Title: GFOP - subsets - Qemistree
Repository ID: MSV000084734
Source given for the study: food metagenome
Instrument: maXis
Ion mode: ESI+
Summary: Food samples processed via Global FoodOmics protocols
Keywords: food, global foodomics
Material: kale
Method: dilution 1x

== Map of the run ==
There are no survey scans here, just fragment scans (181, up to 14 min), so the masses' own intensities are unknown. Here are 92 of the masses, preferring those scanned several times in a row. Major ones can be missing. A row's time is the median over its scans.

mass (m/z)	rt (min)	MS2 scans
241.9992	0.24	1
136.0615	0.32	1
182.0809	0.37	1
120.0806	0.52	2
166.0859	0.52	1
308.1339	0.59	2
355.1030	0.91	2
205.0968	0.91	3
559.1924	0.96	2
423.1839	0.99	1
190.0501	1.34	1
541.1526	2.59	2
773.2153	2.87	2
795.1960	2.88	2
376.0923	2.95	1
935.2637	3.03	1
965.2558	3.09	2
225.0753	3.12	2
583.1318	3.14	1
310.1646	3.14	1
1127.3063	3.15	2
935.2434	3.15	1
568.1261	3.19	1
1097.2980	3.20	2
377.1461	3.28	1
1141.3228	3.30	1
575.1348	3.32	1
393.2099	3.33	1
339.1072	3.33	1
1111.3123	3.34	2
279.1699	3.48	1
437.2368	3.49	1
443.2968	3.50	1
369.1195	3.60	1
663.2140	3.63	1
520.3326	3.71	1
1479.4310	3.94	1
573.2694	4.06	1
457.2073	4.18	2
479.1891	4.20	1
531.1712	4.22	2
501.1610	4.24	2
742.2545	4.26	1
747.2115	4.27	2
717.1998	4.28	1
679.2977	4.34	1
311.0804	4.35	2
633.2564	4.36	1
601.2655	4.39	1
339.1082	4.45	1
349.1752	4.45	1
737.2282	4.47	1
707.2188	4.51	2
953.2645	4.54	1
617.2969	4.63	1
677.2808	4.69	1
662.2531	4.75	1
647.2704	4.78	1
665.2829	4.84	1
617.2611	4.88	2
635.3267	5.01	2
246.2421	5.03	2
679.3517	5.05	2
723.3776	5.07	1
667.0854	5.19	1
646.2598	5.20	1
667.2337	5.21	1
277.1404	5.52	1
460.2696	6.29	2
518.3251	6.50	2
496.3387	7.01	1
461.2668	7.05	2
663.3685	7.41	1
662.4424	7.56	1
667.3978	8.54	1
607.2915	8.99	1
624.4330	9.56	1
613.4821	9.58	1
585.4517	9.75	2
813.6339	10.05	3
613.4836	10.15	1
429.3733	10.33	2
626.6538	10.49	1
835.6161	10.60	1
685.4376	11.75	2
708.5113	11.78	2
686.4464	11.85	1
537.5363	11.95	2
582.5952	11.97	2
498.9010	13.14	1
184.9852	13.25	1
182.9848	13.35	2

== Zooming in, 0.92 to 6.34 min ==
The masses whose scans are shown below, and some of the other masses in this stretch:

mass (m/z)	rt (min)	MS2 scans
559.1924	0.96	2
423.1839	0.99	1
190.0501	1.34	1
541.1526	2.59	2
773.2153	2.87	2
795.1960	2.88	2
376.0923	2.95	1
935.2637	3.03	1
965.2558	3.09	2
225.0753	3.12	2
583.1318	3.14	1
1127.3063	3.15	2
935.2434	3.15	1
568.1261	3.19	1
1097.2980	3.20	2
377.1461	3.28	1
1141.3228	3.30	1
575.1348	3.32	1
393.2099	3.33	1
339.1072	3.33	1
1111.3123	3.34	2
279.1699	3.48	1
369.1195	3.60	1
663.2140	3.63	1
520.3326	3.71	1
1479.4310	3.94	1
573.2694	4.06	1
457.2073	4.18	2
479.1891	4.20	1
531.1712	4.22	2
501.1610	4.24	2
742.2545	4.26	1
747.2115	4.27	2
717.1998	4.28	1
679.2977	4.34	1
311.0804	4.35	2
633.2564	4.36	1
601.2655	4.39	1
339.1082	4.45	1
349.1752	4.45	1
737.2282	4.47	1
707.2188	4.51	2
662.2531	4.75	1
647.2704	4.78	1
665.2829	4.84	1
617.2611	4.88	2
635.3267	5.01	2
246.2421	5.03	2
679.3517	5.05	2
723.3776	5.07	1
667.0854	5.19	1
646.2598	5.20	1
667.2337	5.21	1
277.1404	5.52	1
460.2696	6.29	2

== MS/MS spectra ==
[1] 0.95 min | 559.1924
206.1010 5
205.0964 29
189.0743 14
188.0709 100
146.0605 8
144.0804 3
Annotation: Ranked ion formulas (unconfirmed): C27H31N2O11+, score 0.12. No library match.

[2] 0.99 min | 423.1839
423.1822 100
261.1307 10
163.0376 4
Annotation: C16H32NaO11+; most likely C16H32O11 as [M+Na]+. No structure assigned. This scan alone may not settle the call. Estimated probability 0.88.
Assigned peaks:
m/z 423.1822 precursor
m/z 261.1307 C10H22NaO6+
Chance of each structure for C16H32O11 [M+Na]+:
OCCOCCOCCOCCOCCOC1OC(CO)C(O)C(O)C1O (in silico) (11%)
something else (89%)

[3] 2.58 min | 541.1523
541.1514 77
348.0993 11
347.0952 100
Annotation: Best ion formula, uncertain: C22H30NaO14+. Estimated probability 0.78.
Chance of each structure for C22H30O14 [M+Na]+:
6'-O-beta-D-Glucosylgentiopicroside, C=CC1C2=CCOC(=O)C2=COC1OC1OC(COC2OC(CO)C(O)C(O)C2O)C(O)C(O)C1O (6%)
4'-O-Glucopyranosylgentiopicroside, C=CC1C2=CCOC(=O)C2=COC1OC1OC(CO)C(OC2OC(CO)C(O)C(O)C2O)C(O)C1O (5%)
something else (89%)

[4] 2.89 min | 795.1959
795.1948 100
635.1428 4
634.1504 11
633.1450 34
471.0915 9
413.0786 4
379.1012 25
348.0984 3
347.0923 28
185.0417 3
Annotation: [M+Na]+ of C33H40O21; a weak lead is Kaempferol 3,7,4'-O-triglucoside, O=c1c(OC2OC(CO)C(O)C(O)C2O)c(-c2ccc(OC3OC(CO)C(O)C(O)C3O)cc2)oc2cc(OC3OC(CO)C(O)C(O)C3O)cc(O)c12 or something close to it. Estimated probability 0.52. Class: Flavonoids.
Assigned peaks:
m/z 795.1948 precursor
m/z 185.0417 C6H10NaO5+

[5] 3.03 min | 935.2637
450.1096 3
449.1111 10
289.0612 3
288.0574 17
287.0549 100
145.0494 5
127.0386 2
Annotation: [M+H]+ of C39H50O26; a weak lead is O=c1c(OC2OC(CO)C(O)C(O)C2OC2OC(CO)C(O)C(O)C2OC2OC(CO)C(O)C(O)C2O)c(-c2ccc(O)cc2)oc2cc(OC3OC(CO)C(O)C(O)C3O)cc(O)c12 or something close to it. Estimated probability 0.53.
Assigned peaks:
m/z 287.0549 C15H11O6+
m/z 145.0494 C6H9O4+

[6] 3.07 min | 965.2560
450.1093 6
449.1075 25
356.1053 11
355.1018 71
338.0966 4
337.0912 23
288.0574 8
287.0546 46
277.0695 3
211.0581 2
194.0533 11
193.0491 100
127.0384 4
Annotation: [M+H]+ of C43H48O25; a weak lead is COc1cc(C=CC(=O)OC2C(OC3C(Oc4c(-c5ccc(O)cc5)oc5cc(OC6OC(CO)C(O)C(O)C6O)cc(O)c5c4=O)OC(CO)C(O)C3O)OC(CO)C(O)C2O)cc(O)c1O or something close to it. Estimated probability 0.53.
Assigned peaks:
m/z 449.1075 C21H21O11+
m/z 355.1018 C16H19O9+
m/z 337.0912 C16H17O8+
m/z 287.0546 C15H11O6+
m/z 193.0491 C10H9O4+
m/z 127.0384 C6H7O3+
Chance of each structure for C43H48O25 [M+H]+:
COc1cc(C=CC(=O)OC2C(OC3C(Oc4c(-c5ccc(O)cc5)oc5cc(OC6OC(CO)C(O)C(O)C6O)cc(O)c5c4=O)OC(CO)C(O)C3O)OC(CO)C(O)C2O)cc(O)c1O (15%)
something else (85%)

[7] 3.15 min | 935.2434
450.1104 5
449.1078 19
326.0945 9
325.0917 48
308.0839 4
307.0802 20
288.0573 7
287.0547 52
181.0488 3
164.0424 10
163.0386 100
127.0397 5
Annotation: [M+H]+ of C42H46O24; a weak lead is O=C(C=Cc1ccc(O)c(O)c1)OC1C(OC2C(Oc3c(-c4ccc(O)cc4)oc4cc(OC5OC(CO)C(O)C(O)C5O)cc(O)c4c3=O)OC(CO)C(O)C2O)OC(CO)C(O)C1O or something close to it. Estimated probability 0.53. Class: Flavonoids.
Assigned peaks:
m/z 449.1078 C21H21O11+
m/z 325.0917 C15H17O8+
m/z 307.0802 C15H15O7+
m/z 287.0547 C15H11O6+
m/z 163.0386 C9H7O3+
m/z 127.0397 C6H7O3+
Chance of each structure for C42H46O24 [M+H]+:
O=C(C=Cc1ccc(O)c(O)c1)OC1C(OC2C(Oc3c(-c4ccc(O)cc4)oc4cc(OC5OC(CO)C(O)C(O)C5O)cc(O)c4c3=O)OC(CO)C(O)C2O)OC(CO)C(O)C1O (36%)
O=C(C=Cc1ccc(O)c(O)c1)OC1C(O)C(CO)OC(OC2C(Oc3c(-c4ccc(O)cc4)oc4cc(OC5OC(CO)C(O)C(O)C5O)cc(O)c4c3=O)OC(CO)C(O)C2O)C1O (6%)
O=C(C=Cc1ccc(O)c(O)c1)OCC1OC(OC2C(Oc3c(-c4ccc(O)cc4)oc4cc(OC5OC(CO)C(O)C(O)C5O)cc(O)c4c3=O)OC(CO)C(O)C2O)C(O)C(O)C1O (6%)
O=C(C=Cc1ccc(O)c(O)c1)OCC1OC(Oc2c(-c3ccc(O)cc3)oc3cc(OC4OC(CO)C(O)C(O)C4O)cc(O)c3c2=O)C(OC2OC(CO)C(O)C(O)C2O)C(O)C1O (6%)
something else (46%)

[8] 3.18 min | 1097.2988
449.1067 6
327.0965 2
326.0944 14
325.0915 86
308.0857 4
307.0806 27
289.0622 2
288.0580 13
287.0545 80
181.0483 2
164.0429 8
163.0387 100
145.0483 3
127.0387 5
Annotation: [M+H]+ of C48H56O29; a weak lead is O=C(C=Cc1ccc(O)c(O)c1)OC1C(OC2C(Oc3c(-c4ccc(O)cc4)oc4cc(OC5OC(CO)C(OC6OC(CO)C(O)C(O)C6O)C(O)C5O)cc(O)c4c3=O)OC(CO)C(O)C2O)OC(CO)C(O)C1O or something close to it. Estimated probability 0.52. Class: Flavonoids.
Assigned peaks:
m/z 449.1067 C21H21O11+
m/z 325.0915 C15H17O8+
m/z 307.0806 C15H15O7+
m/z 287.0545 C15H11O6+
m/z 163.0387 C9H7O3+
m/z 127.0387 C6H7O3+

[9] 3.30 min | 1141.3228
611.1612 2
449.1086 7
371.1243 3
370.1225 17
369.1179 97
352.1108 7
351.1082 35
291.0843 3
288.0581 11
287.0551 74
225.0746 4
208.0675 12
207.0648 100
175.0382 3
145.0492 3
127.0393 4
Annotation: [M+H]+ of C50H60O30; a weak lead is COc1cc(C=CC(=O)OC2C(OC3C(Oc4c(-c5ccc(O)cc5)oc5cc(OC6OC(CO)C(OC7OC(CO)C(O)C(O)C7O)C(O)C6O)cc(O)c5c4=O)OC(CO)C(O)C3O)OC(CO)C(O)C2O)cc(OC)c1O or something close to it. Estimated probability 0.50.
Assigned peaks:
m/z 449.1086 C21H21O11+
m/z 369.1179 C17H21O9+
m/z 351.1082 C17H19O8+
m/z 287.0551 C15H11O6+
m/z 225.0746 C11H13O5+
m/z 207.0648 C11H11O4+
m/z 127.0393 C6H7O3+

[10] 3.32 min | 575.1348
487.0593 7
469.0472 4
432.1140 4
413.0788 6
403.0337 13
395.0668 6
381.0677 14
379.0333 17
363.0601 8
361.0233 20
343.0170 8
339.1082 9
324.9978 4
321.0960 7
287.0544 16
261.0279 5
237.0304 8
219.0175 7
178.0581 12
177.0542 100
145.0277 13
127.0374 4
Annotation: Ranked ion formulas (unconfirmed): C22H27N2O16+, score 0.28. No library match.

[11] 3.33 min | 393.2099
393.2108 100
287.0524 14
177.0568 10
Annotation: Best ion formula, uncertain: C18H33O9+. This scan alone may not settle the call.

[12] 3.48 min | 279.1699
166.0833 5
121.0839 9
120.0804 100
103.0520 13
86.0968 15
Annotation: [M+H]+ of C15H22N2O3; a weak lead is H-Phe-Leu-OH, CC(C)CC(NC(=O)C(N)Cc1ccccc1)C(=O)O or something close to it. Estimated probability 0.55.
Assigned peaks:
m/z 120.0804 C8H10N+
m/z 86.0968 C5H12N+

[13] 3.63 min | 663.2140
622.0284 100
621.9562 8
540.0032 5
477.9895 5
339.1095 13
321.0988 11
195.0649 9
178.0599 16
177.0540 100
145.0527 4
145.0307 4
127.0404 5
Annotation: [M+H-H2O]+ of C28H40O19; a weak lead is COc1cc(C=CC(=O)OCC2OC(OC3(CO)OC(CO)C(O)C3O)C(O)C(OC3OC(CO)C(O)C(O)C3O)C2O)ccc1O or something close to it. Estimated probability 0.51.
Assigned peaks:
m/z 339.1095 C16H19O8+
m/z 321.0988 C16H17O7+
m/z 195.0649 C10H11O4+
m/z 177.0540 C10H9O3+

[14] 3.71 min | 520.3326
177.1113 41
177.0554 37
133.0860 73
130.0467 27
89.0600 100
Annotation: Likely undecaethylene glycol, OCCOCCOCCOCCOCCOCCOCCOCCOCCOCCOCCO (C22H46O12, [M+NH4]+). Estimated probability 0.89. Class: Organooxygen compounds.
Assigned peaks:
m/z 177.1113 C8H17O4+
m/z 177.0554 C10H9O3+
m/z 133.0860 C6H13O3+
m/z 89.0600 C4H9O2+
Chance of each structure for C22H46O12 [M+NH4]+:
undecaethylene glycol, OCCOCCOCCOCCOCCOCCOCCOCCOCCOCCOCCO (89%)
CCOC(O)COCCOCCOCCOCCOCCOCCOCCOCCOCCO (4%)
something else (7%)

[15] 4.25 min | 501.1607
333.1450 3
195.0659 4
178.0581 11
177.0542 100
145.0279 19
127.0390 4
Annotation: C22H29O13+; most likely C22H30O14 as [M+H-H2O]+. No structure assigned. Estimated probability 0.88. Class: Cinnamic acids and derivatives.
Assigned peaks:
m/z 195.0659 C10H11O4+
m/z 177.0542 C10H9O3+
m/z 145.0279 C9H5O2+
m/z 127.0390 C6H7O3+
Chance of each structure for C22H30O14 [M+H-H2O]+:
Sibiricose A5, COc1cc(C=CC(=O)OC2C(O)C(CO)OC2(CO)OC2OC(CO)C(O)C(O)C2O)ccc1O (8%)
Arillatose B, COc1cc(C=CC(=O)OCC2OC(OC3(CO)OC(CO)C(O)C3O)C(O)C(O)C2O)ccc1O (6%)
something else (86%)

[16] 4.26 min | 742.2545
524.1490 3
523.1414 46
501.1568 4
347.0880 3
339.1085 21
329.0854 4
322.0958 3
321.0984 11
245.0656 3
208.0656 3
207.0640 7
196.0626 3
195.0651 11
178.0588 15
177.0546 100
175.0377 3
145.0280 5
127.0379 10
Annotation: [M+NH4]+ of C33H40O18; a weak lead is COc1cc(C=CC(=O)OC2OC(COC3OC(COC(=O)C=Cc4cc(OC)c(O)c(OC)c4)C(O)C(O)C3O)C(O)C(O)C2O)ccc1O or something close to it. Estimated probability 0.52.
Assigned peaks:
m/z 523.1414 C24H27O13+
m/z 501.1568 C22H29O13+
m/z 339.1085 C16H19O8+
m/z 329.0854 C14H17O9+
m/z 321.0984 C16H17O7+
m/z 207.0640 C11H11O4+
m/z 195.0651 C10H11O4+
m/z 177.0546 C10H9O3+
m/z 145.0280 C9H5O2+
m/z 127.0379 C6H7O3+

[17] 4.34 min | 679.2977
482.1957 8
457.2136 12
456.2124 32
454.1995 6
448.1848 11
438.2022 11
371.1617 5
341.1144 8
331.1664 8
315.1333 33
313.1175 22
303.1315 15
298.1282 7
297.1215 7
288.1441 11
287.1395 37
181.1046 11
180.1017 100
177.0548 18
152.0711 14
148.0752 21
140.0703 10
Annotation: [M+H]+ of C35H42N4O10; best candidate, uncertain: Hv-NCC-1, COC(=O)C1C(=O)c2c([nH]c(Cc3[nH]c(C=O)c(C)c3CCO)c2C)C1c1[nH]c(CC2NC(=O)C(C(O)CO)=C2C)c(C)c1CCC(=O)O. Estimated probability 0.61. Class: Tetrapyrroles and derivatives. This scan alone may not settle the call.
Assigned peaks:
m/z 482.1957 C30H28NO5+
m/z 456.2124 C24H30N3O6+
m/z 448.1848 C25H26N3O5+
m/z 438.2022 C24H28N3O5+
m/z 315.1333 C17H19N2O4+
m/z 313.1175 C17H17N2O4+
m/z 298.1282 C14H20NO6+
m/z 287.1395 C16H19N2O3+
m/z 180.1017 C10H14NO2+
m/z 177.0548 C10H9O3+
m/z 152.0711 C8H10NO2+
m/z 148.0752 C9H10NO+
m/z 140.0703 C7H10NO2+
Chance of each structure for C35H42N4O10 [M+H]+:
Hv-NCC-1, COC(=O)C1C(=O)c2c([nH]c(Cc3[nH]c(C=O)c(C)c3CCO)c2C)C1c1[nH]c(CC2NC(=O)C(C(O)CO)=C2C)c(C)c1CCC(=O)O (61%)
something else (39%)

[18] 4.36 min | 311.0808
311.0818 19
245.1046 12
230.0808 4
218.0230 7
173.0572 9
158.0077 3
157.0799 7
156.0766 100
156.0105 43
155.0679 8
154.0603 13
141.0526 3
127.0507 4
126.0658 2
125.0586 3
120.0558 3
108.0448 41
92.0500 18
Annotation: Likely Sulfadimethoxine, COc1cc(NS(=O)(=O)c2ccc(N)cc2)nc(OC)n1 (C12H14N4O4S, [M+H]+). Estimated probability 0.79.
Assigned peaks:
m/z 311.0818 precursor
m/z 245.1046 C12H13N4O2+
m/z 218.0230 C6H8N3O4S+
m/z 156.0766 C6H10N3O2+
m/z 156.0105 C6H6NO2S+
m/z 154.0603 C6H8N3O2+
m/z 127.0507 C5H7N2O2+
m/z 108.0448 C6H6NO+
m/z 92.0500 C6H6N+
Chance of each structure for C12H14N4O4S [M+H]+:
Sulfadimethoxine, COc1cc(NS(=O)(=O)c2ccc(N)cc2)nc(OC)n1 (79%)
sulphamoprine, COc1cc(OC)nc(NS(=O)(=O)c2ccc(N)cc2)n1 (9%)
Sulfadoxine, COc1ncnc(NS(=O)(=O)c2ccc(N)cc2)c1OC (5%)
something else (7%)

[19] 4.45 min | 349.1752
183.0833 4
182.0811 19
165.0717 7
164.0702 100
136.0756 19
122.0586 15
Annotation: Best ion formula, uncertain: C18H25N2O5+. Estimated probability 0.64.
Assigned peaks:
m/z 182.0811 C9H12NO3+
m/z 164.0702 C9H10NO2+
m/z 136.0756 C8H10NO+

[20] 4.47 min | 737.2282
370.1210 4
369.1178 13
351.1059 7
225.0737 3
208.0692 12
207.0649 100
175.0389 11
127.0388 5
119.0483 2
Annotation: C34H41O18+; most likely C34H42O19 as [M+H-H2O]+. No structure assigned. Estimated probability 0.95. Class: Cinnamic acids and derivatives.
Assigned peaks:
m/z 369.1178 C17H21O9+
m/z 351.1059 C17H19O8+
m/z 207.0649 C11H11O4+
m/z 175.0389 C10H7O3+
m/z 127.0388 C6H7O3+
Chance of each structure for C34H42O19 [M+H-H2O]+:
1,2-Disinapoylgentiobiose, COc1cc(C=CC(=O)OC2OC(COC3OC(CO)C(O)C(O)C3O)C(O)C(O)C2OC(=O)C=Cc2cc(OC)c(O)c(OC)c2)cc(OC)c1O (6%)
3',6-Disinapoylsucrose, COc1cc(C=CC(=O)OCC2OC(OC3(CO)OC(CO)C(O)C3OC(=O)C=Cc3cc(OC)c(O)c(OC)c3)C(O)C(O)C2O)cc(OC)c1O (6%)
COc1cc(C=CC(=O)OCC2OC(CO)(OC3OC(CO)C(O)C(OC(=O)C=Cc4cc(OC)c(O)c(OC)c4)C3O)C(O)C2O)cc(OC)c1O (3%)
something else (85%)

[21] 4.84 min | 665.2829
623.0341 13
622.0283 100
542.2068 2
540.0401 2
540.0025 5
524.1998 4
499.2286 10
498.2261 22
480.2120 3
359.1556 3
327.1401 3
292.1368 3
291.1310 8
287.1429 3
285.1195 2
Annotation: Best ion formula, uncertain: C34H41N4O10+. Another ion of the same compound would help confirm this. Some main peaks are unassigned, so the spectrum may be mixed.

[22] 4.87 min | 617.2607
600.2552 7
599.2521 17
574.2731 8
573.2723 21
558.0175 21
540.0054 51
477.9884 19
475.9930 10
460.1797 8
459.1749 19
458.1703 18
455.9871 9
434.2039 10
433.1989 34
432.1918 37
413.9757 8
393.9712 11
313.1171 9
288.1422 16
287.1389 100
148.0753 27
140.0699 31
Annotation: C33H37N4O8+; most likely C33H36N4O8 as [M+H]+. No structure assigned. Estimated probability 0.89. Class: Tetrapyrroles and derivatives.
Assigned peaks:
m/z 599.2521 C33H35N4O7+
m/z 573.2723 C32H37N4O6+
m/z 459.1749 C23H27N2O8+
m/z 458.1703 C26H24N3O5+
m/z 432.1918 C25H26N3O4+
m/z 313.1171 C17H17N2O4+
m/z 287.1389 C16H19N2O3+
m/z 148.0753 C9H10NO+
m/z 140.0699 C7H10NO2+

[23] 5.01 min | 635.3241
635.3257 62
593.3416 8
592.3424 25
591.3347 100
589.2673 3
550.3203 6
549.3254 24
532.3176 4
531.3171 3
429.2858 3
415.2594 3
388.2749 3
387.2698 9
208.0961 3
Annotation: Neutral losses: CO2 to 591.3347, C3H2O3 to 549.3254. No confident formula. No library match.

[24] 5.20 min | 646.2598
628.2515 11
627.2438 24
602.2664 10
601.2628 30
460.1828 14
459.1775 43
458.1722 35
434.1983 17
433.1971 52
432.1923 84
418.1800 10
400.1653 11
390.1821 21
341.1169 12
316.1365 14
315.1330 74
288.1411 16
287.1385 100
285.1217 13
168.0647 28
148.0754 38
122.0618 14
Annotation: Neutral losses: H2O to 628.2515. Ranked ion formulas (unconfirmed): C31H40N3O12+, score 0.16. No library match.

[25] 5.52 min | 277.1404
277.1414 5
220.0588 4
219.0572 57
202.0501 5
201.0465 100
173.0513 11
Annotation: Composition C14H22NaO4+; not identified further. Another ion of the same compound would help confirm this. Some main peaks are unassigned, so the spectrum may be mixed.

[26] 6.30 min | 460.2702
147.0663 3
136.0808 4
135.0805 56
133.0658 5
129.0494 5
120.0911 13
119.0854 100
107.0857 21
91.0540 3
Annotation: Fragments with one fitting formula: 119.0854 C9H11+, 107.0857 C8H11+. No confident formula. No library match.

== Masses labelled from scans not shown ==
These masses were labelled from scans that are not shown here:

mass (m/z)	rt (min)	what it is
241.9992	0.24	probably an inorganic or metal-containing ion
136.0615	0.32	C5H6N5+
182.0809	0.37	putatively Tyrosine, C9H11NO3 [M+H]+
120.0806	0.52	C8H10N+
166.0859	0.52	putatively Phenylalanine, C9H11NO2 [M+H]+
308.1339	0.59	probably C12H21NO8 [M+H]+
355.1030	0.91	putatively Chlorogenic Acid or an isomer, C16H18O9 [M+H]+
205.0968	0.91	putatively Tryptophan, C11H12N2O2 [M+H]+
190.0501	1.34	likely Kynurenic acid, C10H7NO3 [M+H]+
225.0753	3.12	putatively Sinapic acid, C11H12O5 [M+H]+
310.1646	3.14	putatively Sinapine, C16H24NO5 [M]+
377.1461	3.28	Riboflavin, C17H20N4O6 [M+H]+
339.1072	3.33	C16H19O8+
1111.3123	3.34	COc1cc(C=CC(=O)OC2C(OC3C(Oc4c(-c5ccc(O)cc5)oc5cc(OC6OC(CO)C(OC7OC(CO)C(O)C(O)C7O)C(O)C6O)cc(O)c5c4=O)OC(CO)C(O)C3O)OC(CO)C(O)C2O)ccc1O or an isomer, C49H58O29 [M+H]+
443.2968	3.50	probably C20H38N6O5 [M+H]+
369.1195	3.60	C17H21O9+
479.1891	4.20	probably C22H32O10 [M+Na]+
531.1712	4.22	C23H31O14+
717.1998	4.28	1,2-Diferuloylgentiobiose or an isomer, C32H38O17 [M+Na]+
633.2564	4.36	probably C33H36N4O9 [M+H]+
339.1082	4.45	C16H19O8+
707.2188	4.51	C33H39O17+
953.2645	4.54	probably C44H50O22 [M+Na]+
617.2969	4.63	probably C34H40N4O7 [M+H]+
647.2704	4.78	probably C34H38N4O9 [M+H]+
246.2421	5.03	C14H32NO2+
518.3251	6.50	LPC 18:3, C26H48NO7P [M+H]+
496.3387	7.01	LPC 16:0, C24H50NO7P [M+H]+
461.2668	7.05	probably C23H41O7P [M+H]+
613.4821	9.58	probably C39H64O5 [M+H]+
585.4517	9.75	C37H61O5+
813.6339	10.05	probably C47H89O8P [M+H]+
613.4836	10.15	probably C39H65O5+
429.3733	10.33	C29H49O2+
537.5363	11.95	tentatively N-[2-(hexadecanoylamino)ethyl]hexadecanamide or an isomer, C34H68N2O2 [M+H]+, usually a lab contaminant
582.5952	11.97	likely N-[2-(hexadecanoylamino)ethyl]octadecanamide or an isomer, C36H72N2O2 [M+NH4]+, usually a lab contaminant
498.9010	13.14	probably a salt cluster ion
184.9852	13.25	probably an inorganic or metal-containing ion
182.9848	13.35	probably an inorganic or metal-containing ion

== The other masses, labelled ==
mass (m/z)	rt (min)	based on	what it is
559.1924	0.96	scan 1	unknown
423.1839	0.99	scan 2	probably C16H32O11 [M+Na]+
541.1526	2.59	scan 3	tentatively C22H30NaO14+
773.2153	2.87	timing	probably [M+H]+ of the molecule that gives 795.1960 (tentatively Kaempferol 3,7,4'-O-triglucoside or an isomer)
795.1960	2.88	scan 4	tentatively Kaempferol 3,7,4'-O-triglucoside or an isomer, C33H40O21 [M+Na]+
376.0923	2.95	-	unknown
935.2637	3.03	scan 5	tentatively O=c1c(OC2OC(CO)C(O)C(O)C2OC2OC(CO)C(O)C(O)C2OC2OC(CO)C(O)C(O)C2O)c(-c2ccc(O)cc2)oc2cc(OC3OC(CO)C(O)C(O)C3O)cc(O)c12 or an isomer, C39H50O26 [M+H]+
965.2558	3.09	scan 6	tentatively COc1cc(C=CC(=O)OC2C(OC3C(Oc4c(-c5ccc(O)cc5)oc5cc(OC6OC(CO)C(O)C(O)C6O)cc(O)c5c4=O)OC(CO)C(O)C3O)OC(CO)C(O)C2O)cc(O)c1O or an isomer, C43H48O25 [M+H]+
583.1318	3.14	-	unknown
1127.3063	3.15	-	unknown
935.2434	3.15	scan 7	tentatively O=C(C=Cc1ccc(O)c(O)c1)OC1C(OC2C(Oc3c(-c4ccc(O)cc4)oc4cc(OC5OC(CO)C(O)C(O)C5O)cc(O)c4c3=O)OC(CO)C(O)C2O)OC(CO)C(O)C1O or an isomer, C42H46O24 [M+H]+
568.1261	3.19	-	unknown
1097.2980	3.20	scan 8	tentatively O=C(C=Cc1ccc(O)c(O)c1)OC1C(OC2C(Oc3c(-c4ccc(O)cc4)oc4cc(OC5OC(CO)C(OC6OC(CO)C(O)C(O)C6O)C(O)C5O)cc(O)c4c3=O)OC(CO)C(O)C2O)OC(CO)C(O)C1O or an isomer, C48H56O29 [M+H]+
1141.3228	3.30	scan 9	tentatively COc1cc(C=CC(=O)OC2C(OC3C(Oc4c(-c5ccc(O)cc5)oc5cc(OC6OC(CO)C(OC7OC(CO)C(O)C(O)C7O)C(O)C6O)cc(O)c5c4=O)OC(CO)C(O)C3O)OC(CO)C(O)C2O)cc(OC)c1O or an isomer, C50H60O30 [M+H]+
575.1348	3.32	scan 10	unknown
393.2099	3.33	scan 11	tentatively C18H33O9+
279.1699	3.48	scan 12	tentatively H-Phe-Leu-OH or an isomer, C15H22N2O3 [M+H]+
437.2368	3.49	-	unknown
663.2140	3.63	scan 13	tentatively COc1cc(C=CC(=O)OCC2OC(OC3(CO)OC(CO)C(O)C3O)C(O)C(OC3OC(CO)C(O)C(O)C3O)C2O)ccc1O or an isomer, C28H40O19 [M+H-H2O]+
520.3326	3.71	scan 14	likely undecaethylene glycol, C22H46O12 [M+NH4]+, usually a lab contaminant
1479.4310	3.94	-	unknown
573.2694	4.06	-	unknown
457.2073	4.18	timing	probably [M+H]+ of the molecule that gives 479.1891 (C22H32O10)
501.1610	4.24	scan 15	probably C22H30O14 [M+H-H2O]+
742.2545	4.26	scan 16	tentatively COc1cc(C=CC(=O)OC2OC(COC3OC(COC(=O)C=Cc4cc(OC)c(O)c(OC)c4)C(O)C(O)C3O)C(O)C(O)C2O)ccc1O or an isomer, C33H40O18 [M+NH4]+
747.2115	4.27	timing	probably [M+Na]+ of the molecule that gives 742.2545 (C33H40O18)
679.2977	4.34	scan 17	tentatively Hv-NCC-1, C35H42N4O10 [M+H]+
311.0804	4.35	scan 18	likely Sulfadimethoxine, C12H14N4O4S [M+H]+, often an added standard
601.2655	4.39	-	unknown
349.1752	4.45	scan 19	tentatively C18H25N2O5+
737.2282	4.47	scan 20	probably C34H42O19 [M+H-H2O]+
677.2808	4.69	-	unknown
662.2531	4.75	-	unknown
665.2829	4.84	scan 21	tentatively C34H41N4O10+ (the spectrum may be mixed)
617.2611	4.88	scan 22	probably C33H36N4O8 [M+H]+
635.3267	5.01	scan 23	unknown
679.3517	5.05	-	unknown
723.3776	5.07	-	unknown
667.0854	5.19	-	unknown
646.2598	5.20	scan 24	unknown
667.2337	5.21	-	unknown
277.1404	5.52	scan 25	probably C14H22NaO4+ (the spectrum may be mixed)
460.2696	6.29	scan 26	unknown
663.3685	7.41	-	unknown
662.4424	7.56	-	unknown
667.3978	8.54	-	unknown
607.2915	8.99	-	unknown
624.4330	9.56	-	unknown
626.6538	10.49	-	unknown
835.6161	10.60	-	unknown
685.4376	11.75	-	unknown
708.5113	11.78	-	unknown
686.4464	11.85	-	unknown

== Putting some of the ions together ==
- At 2.88 min, 2 masses probably come from one molecule, tentatively Kaempferol 3,7,4'-O-triglucoside or an isomer (C33H40O21): 795.1960 [M+Na]+ and 773.2153 [M+H]+.
- At 4.20 min, 2 masses probably come from one molecule, C22H32O10: 479.1891 [M+Na]+ and 457.2073 [M+H]+.
- At 4.26 min, 2 masses probably come from one molecule, tentatively COc1cc(C=CC(=O)OC2OC(COC3OC(COC(=O)C=Cc4cc(OC)c(O)c(OC)c4)C(O)C(O)C3O)C(O)C(O)C2O)ccc1O or an isomer (C33H40O18): 742.2545 [M+NH4]+ and 747.2115 [M+Na]+.